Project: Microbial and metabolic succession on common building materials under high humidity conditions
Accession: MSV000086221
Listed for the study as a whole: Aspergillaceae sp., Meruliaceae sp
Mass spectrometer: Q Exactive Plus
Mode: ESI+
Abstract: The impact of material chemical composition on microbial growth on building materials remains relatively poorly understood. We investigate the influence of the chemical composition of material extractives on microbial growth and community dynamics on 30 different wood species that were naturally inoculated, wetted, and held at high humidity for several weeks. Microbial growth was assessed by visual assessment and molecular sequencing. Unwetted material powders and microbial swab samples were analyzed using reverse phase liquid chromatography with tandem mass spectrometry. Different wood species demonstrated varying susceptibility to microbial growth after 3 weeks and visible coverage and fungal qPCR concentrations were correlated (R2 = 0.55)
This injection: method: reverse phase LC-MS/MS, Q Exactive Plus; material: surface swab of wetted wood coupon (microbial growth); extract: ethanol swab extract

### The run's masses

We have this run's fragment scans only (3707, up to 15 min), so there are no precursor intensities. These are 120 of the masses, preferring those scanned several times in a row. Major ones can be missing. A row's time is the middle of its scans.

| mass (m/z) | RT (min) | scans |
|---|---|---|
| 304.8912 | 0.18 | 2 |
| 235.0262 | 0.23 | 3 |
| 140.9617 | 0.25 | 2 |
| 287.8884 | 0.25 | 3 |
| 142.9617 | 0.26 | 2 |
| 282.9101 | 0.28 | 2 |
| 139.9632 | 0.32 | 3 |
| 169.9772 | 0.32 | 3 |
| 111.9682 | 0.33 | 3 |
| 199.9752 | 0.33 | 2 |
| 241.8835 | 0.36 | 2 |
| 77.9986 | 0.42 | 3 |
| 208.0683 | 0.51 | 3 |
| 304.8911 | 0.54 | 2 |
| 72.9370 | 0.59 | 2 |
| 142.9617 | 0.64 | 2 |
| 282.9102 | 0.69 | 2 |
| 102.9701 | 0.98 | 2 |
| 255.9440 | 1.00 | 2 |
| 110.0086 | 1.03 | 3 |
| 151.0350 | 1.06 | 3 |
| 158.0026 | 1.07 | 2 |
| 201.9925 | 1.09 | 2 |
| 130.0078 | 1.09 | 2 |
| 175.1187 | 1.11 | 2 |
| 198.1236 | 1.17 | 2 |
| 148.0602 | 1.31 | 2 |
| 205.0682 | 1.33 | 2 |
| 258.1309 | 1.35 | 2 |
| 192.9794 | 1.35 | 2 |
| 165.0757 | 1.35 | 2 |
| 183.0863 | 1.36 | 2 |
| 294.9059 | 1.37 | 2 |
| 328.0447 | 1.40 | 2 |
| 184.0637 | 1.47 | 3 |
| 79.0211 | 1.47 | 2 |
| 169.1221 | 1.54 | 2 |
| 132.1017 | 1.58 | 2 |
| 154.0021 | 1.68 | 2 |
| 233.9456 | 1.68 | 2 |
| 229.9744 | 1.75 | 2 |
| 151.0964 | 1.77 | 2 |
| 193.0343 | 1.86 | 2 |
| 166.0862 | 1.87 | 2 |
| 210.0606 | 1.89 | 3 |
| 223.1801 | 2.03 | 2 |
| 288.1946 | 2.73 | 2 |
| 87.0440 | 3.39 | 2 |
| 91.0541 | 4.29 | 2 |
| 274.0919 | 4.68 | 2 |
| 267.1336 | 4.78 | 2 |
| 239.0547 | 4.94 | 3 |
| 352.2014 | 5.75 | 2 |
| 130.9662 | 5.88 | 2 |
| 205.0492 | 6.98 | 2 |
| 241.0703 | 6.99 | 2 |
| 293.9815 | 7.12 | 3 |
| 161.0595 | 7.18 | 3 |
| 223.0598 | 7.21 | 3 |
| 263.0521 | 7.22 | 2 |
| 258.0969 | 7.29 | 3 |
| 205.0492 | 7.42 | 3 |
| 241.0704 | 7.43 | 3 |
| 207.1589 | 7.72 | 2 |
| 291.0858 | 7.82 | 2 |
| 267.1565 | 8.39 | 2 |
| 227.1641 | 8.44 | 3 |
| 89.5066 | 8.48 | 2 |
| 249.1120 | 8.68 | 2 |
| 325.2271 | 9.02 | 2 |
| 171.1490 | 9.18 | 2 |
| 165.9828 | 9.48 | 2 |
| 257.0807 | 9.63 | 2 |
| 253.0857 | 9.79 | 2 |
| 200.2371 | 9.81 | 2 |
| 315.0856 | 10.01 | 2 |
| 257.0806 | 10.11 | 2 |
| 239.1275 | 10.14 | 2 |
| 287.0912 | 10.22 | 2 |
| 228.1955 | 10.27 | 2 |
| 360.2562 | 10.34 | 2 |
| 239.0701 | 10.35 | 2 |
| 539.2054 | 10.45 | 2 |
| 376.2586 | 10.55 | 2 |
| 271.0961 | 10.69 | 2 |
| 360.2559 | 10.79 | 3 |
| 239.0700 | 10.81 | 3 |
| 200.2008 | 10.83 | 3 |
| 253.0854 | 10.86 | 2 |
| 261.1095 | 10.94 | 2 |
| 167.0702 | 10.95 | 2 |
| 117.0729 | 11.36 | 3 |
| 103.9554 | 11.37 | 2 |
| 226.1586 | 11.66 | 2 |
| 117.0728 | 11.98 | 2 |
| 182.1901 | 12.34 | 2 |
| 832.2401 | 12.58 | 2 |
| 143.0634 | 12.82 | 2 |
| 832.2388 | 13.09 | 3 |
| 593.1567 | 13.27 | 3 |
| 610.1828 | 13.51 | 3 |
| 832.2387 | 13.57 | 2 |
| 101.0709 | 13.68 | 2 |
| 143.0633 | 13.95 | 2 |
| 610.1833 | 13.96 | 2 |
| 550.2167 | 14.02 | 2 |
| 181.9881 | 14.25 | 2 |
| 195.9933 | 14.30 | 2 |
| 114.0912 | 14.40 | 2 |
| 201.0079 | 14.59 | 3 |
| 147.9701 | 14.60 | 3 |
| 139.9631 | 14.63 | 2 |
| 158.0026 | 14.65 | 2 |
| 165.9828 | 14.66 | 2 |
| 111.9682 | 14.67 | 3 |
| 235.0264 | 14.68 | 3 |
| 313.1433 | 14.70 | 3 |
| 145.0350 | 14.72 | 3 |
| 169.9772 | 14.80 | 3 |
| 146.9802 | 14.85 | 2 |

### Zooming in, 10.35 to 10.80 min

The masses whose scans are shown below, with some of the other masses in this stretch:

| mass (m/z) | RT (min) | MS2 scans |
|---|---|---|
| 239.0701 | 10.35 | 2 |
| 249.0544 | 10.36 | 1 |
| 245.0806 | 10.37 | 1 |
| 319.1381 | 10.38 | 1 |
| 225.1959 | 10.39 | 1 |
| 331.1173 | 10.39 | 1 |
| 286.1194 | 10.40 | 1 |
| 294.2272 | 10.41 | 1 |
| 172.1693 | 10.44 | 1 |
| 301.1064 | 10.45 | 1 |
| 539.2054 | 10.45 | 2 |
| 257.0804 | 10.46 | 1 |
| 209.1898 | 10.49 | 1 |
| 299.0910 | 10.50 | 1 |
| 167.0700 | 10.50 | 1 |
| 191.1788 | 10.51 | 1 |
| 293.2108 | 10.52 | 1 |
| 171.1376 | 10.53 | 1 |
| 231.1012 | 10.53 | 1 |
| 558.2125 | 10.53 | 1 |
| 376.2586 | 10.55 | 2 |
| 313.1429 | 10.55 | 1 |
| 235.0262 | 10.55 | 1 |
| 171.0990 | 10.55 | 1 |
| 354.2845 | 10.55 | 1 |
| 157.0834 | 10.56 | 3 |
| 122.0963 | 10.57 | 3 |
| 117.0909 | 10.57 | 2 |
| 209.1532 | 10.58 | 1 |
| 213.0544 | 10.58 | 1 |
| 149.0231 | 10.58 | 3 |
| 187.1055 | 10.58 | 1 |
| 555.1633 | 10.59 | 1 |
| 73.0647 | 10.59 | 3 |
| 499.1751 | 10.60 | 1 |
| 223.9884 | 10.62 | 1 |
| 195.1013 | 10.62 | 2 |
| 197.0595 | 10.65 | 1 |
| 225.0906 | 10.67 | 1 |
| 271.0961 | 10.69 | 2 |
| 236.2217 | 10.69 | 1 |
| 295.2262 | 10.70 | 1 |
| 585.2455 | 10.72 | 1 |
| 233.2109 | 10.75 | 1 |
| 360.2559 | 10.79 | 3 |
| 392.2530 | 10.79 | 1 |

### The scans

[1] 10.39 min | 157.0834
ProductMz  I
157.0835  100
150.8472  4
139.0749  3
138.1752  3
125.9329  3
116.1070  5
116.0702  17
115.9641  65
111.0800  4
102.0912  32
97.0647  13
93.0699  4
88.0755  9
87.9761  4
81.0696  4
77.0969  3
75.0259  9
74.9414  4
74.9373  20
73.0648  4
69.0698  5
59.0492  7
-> Tentative composition C6H14NaO3+. A better scan would help confirm this. Much of the strong signal is not assigned to this ion.

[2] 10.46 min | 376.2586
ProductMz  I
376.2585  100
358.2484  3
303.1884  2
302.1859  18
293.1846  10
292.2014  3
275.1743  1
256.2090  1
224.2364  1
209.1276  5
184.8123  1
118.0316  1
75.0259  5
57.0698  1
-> [M+H]+ of C21H33N3O3, probably CC(C)(C)C(=O)Nc1cc(NC(=O)C(C)(C)C)cc(NC(=O)C(C)(C)C)c1.
Peaks:
  57.0698: C4H9+
  209.1276: C11H17N2O2+
  224.2364: C15H30N+
  275.1743: C16H23N2O2+
  292.2014: C16H26N3O2+ (loss of C5H8O)
  293.1846: C16H25N2O3+ (loss of C5H9N)
  302.1859: C17H24N3O2+ (loss of C4H10O)
  358.2484: C21H32N3O2+ (loss of H2O)
  376.2585: C21H34N3O3+ precursor
Ranked candidates for C21H33N3O3 [M+H]+:
  CC(C)(C)C(=O)Nc1cc(NC(=O)C(C)(C)C)cc(NC(=O)C(C)(C)C)c1 (0.75)
  none of these (0.25)

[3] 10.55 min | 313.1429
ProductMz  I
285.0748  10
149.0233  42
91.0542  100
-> [M+H]+ of C19H20O4: Benzyl butyl phthalate, CCCCOC(=O)c1ccccc1C(=O)OCc1ccccc1, or an isomer much like it. Likely class: Benzene and substituted derivatives.
Peaks:
  91.0542: C7H7+
  149.0233: C8H5O3+
Ranked candidates for C19H20O4 [M+H]+:
  Benzyl butyl phthalate, CCCCOC(=O)c1ccccc1C(=O)OCc1ccccc1 (0.48)
  none of these (0.52)

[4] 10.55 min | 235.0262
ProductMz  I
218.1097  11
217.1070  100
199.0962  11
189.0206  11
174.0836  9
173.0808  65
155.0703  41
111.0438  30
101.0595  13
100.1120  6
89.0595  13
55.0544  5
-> Neutral losses: CH2O2 to 189.0206, SO3 to 155.0703. Small ions: 155.0703 C8H11O3+, 111.0438 C6H7O2+, 101.0595 C5H9O2+, 89.0595 C4H9O2+, 55.0544 C4H7+.

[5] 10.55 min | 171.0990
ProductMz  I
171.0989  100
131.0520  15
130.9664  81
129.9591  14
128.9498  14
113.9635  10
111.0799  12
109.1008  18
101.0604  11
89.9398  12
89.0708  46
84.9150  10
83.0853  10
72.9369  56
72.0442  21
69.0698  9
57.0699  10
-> Small ions: 57.0699 C4H9+.

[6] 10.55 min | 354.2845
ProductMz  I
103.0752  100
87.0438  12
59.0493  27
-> Ion C17H40NO6+, likely [M+NH4]+ of C17H36O6; structure open. Likely class: Organooxygen compounds.
Peaks:
  59.0493: C3H7O+
  87.0438: C4H7O2+
  103.0752: C5H11O2+
Ranked candidates for C17H36O6 [M+NH4]+:
  CCCCOCCOCCOCOCCOCCOCCCC (0.42)
  none of these (0.58)

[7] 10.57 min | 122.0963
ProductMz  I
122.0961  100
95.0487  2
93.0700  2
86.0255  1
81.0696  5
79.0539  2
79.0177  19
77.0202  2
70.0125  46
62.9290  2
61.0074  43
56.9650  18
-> Tentative composition C8H12N+. This ion alone may not settle the call.

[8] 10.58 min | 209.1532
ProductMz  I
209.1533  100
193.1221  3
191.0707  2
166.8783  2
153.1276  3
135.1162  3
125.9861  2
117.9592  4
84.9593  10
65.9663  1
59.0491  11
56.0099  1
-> Tentative composition C13H21O2+.

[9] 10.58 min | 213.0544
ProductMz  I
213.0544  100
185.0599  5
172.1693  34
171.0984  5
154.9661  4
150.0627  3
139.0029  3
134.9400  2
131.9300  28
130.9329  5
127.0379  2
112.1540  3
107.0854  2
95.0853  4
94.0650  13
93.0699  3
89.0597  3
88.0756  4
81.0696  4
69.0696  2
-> Tentative composition C13H9O3+. This ion alone may not settle the call.

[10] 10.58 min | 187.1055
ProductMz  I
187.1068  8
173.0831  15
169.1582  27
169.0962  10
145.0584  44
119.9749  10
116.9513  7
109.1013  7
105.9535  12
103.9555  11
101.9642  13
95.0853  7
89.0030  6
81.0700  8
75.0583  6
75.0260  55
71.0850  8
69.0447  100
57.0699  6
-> Neutral losses: C3H6 to 145.0584. Small ions: 71.0850 C5H11+, 57.0699 C4H9+.

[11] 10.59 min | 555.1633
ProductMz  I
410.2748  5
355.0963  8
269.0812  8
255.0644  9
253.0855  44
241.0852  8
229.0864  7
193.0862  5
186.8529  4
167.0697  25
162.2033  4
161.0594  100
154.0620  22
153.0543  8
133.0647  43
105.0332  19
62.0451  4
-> Small ions: 153.0543 C8H9O3+. Ranked ion formulas (unconfirmed): C32H27O9+, score 0.19; C25H32O12P+, score 0.13.

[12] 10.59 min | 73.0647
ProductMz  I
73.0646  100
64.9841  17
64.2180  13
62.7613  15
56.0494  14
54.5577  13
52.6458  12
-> Composition C4H9O+; not identified further. A better scan would help confirm this.

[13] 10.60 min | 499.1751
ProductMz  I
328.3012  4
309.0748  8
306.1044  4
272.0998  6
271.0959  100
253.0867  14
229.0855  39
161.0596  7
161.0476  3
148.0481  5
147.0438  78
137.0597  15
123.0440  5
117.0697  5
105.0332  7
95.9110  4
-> Composition C30H27O7+; not identified further.
Peaks:
  105.0332: C7H5O+
  117.0697: C9H9+
  123.0440: C7H7O2+
  137.0597: C8H9O2+
  147.0438: C9H7O2+
  161.0596: C10H9O2+
  229.0855: C14H13O3+
  271.0959: C16H15O4+
  309.0748: C18H13O5+

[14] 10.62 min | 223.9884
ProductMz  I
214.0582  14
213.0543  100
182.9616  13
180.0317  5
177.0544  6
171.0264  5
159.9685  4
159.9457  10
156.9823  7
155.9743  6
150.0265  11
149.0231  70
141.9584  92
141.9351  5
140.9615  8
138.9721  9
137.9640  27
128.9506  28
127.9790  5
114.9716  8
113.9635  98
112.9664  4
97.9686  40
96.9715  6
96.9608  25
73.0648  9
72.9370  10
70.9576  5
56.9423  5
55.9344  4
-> Likely inorganic or metal-containing ion.

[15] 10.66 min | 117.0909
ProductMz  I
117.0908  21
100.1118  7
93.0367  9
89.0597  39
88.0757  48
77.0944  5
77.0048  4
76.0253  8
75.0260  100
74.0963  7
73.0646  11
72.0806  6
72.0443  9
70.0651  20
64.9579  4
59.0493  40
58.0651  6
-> Neutral losses: C2H4 to 89.0597. Small ions: 89.0597 C4H9O2+, 88.0757 C4H10NO+, 73.0646 C4H9O+, 72.0806 C4H10N+, 72.0443 C3H6NO+, 70.0651 C4H8N+, 59.0493 C3H7O+, 58.0651 C3H8N+.

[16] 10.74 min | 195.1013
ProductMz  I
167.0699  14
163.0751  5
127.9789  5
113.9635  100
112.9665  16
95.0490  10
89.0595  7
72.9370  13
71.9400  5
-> Ion C11H15O3+, likely [M+H]+ of C11H14O3; structure open. Much of the strong signal is not assigned to this ion.

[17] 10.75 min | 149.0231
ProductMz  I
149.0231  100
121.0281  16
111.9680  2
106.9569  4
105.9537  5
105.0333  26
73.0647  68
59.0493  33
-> Composition C8H5O3+; not identified further. May be an in-source fragment.

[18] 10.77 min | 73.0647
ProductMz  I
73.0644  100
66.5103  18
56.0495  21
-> Composition C4H9O+; not identified further. A better scan would help confirm this.

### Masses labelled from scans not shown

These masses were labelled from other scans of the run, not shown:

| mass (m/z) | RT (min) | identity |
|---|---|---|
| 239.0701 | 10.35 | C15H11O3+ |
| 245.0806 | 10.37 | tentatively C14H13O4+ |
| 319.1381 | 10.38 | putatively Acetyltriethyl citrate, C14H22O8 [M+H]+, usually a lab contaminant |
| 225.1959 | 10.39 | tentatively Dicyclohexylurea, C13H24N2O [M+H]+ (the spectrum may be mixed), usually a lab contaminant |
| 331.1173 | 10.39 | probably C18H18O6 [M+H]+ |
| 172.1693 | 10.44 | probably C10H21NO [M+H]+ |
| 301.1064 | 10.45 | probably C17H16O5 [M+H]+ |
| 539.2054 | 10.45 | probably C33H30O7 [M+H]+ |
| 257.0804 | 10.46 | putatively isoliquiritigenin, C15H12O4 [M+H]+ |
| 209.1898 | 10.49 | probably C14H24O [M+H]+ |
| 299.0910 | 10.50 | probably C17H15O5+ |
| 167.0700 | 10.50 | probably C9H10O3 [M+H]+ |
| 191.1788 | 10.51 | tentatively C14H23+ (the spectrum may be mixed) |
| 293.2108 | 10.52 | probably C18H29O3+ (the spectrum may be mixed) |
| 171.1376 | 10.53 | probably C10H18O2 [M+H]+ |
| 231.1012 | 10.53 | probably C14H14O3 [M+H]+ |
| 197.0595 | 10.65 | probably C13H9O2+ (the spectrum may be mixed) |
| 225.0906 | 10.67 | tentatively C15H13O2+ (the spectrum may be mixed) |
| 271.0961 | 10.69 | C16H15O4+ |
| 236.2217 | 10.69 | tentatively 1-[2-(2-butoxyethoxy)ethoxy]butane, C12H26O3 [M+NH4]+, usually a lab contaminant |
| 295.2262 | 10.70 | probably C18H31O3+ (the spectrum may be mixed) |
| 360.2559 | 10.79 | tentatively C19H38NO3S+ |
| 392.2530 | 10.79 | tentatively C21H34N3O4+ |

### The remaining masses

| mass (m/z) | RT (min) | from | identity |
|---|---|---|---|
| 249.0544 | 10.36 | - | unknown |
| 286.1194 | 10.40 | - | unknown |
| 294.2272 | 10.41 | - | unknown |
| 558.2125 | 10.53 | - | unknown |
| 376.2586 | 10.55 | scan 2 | likely CC(C)(C)C(=O)Nc1cc(NC(=O)C(C)(C)C)cc(NC(=O)C(C)(C)C)c1, C21H33N3O3 [M+H]+, usually a lab contaminant |
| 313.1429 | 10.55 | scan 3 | Benzyl butyl phthalate or an isomer, C19H20O4 [M+H]+, usually a lab contaminant |
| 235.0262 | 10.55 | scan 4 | unknown |
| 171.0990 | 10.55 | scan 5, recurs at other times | unknown (perhaps background, or a peak's tail) |
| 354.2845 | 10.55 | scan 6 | probably C17H36O6 [M+NH4]+ |
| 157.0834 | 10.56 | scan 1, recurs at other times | tentatively C6H14NaO3+ (the spectrum may be mixed) (perhaps background, or a peak's tail) |
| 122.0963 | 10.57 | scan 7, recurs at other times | tentatively C8H12N+ (perhaps background, or a peak's tail) |
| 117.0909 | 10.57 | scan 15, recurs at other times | unknown (perhaps background, or a peak's tail) |
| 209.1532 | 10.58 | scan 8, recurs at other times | tentatively C13H21O2+ (perhaps background, or a peak's tail) |
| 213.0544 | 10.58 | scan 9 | tentatively C13H9O3+ |
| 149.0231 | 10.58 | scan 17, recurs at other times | probably C8H5O3+ (perhaps background, or a peak's tail) |
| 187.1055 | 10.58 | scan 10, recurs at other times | unknown (perhaps background, or a peak's tail) |
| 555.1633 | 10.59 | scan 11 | unknown |
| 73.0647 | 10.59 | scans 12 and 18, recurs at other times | probably C4H9O+ (perhaps background, or a peak's tail) |
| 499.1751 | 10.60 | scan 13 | C30H27O7+ |
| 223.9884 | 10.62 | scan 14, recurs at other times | probably an inorganic or metal-containing ion (perhaps background, or a peak's tail) |
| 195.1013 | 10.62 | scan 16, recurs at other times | probably C11H14O3 [M+H]+ (the spectrum may be mixed) (perhaps background, or a peak's tail) |
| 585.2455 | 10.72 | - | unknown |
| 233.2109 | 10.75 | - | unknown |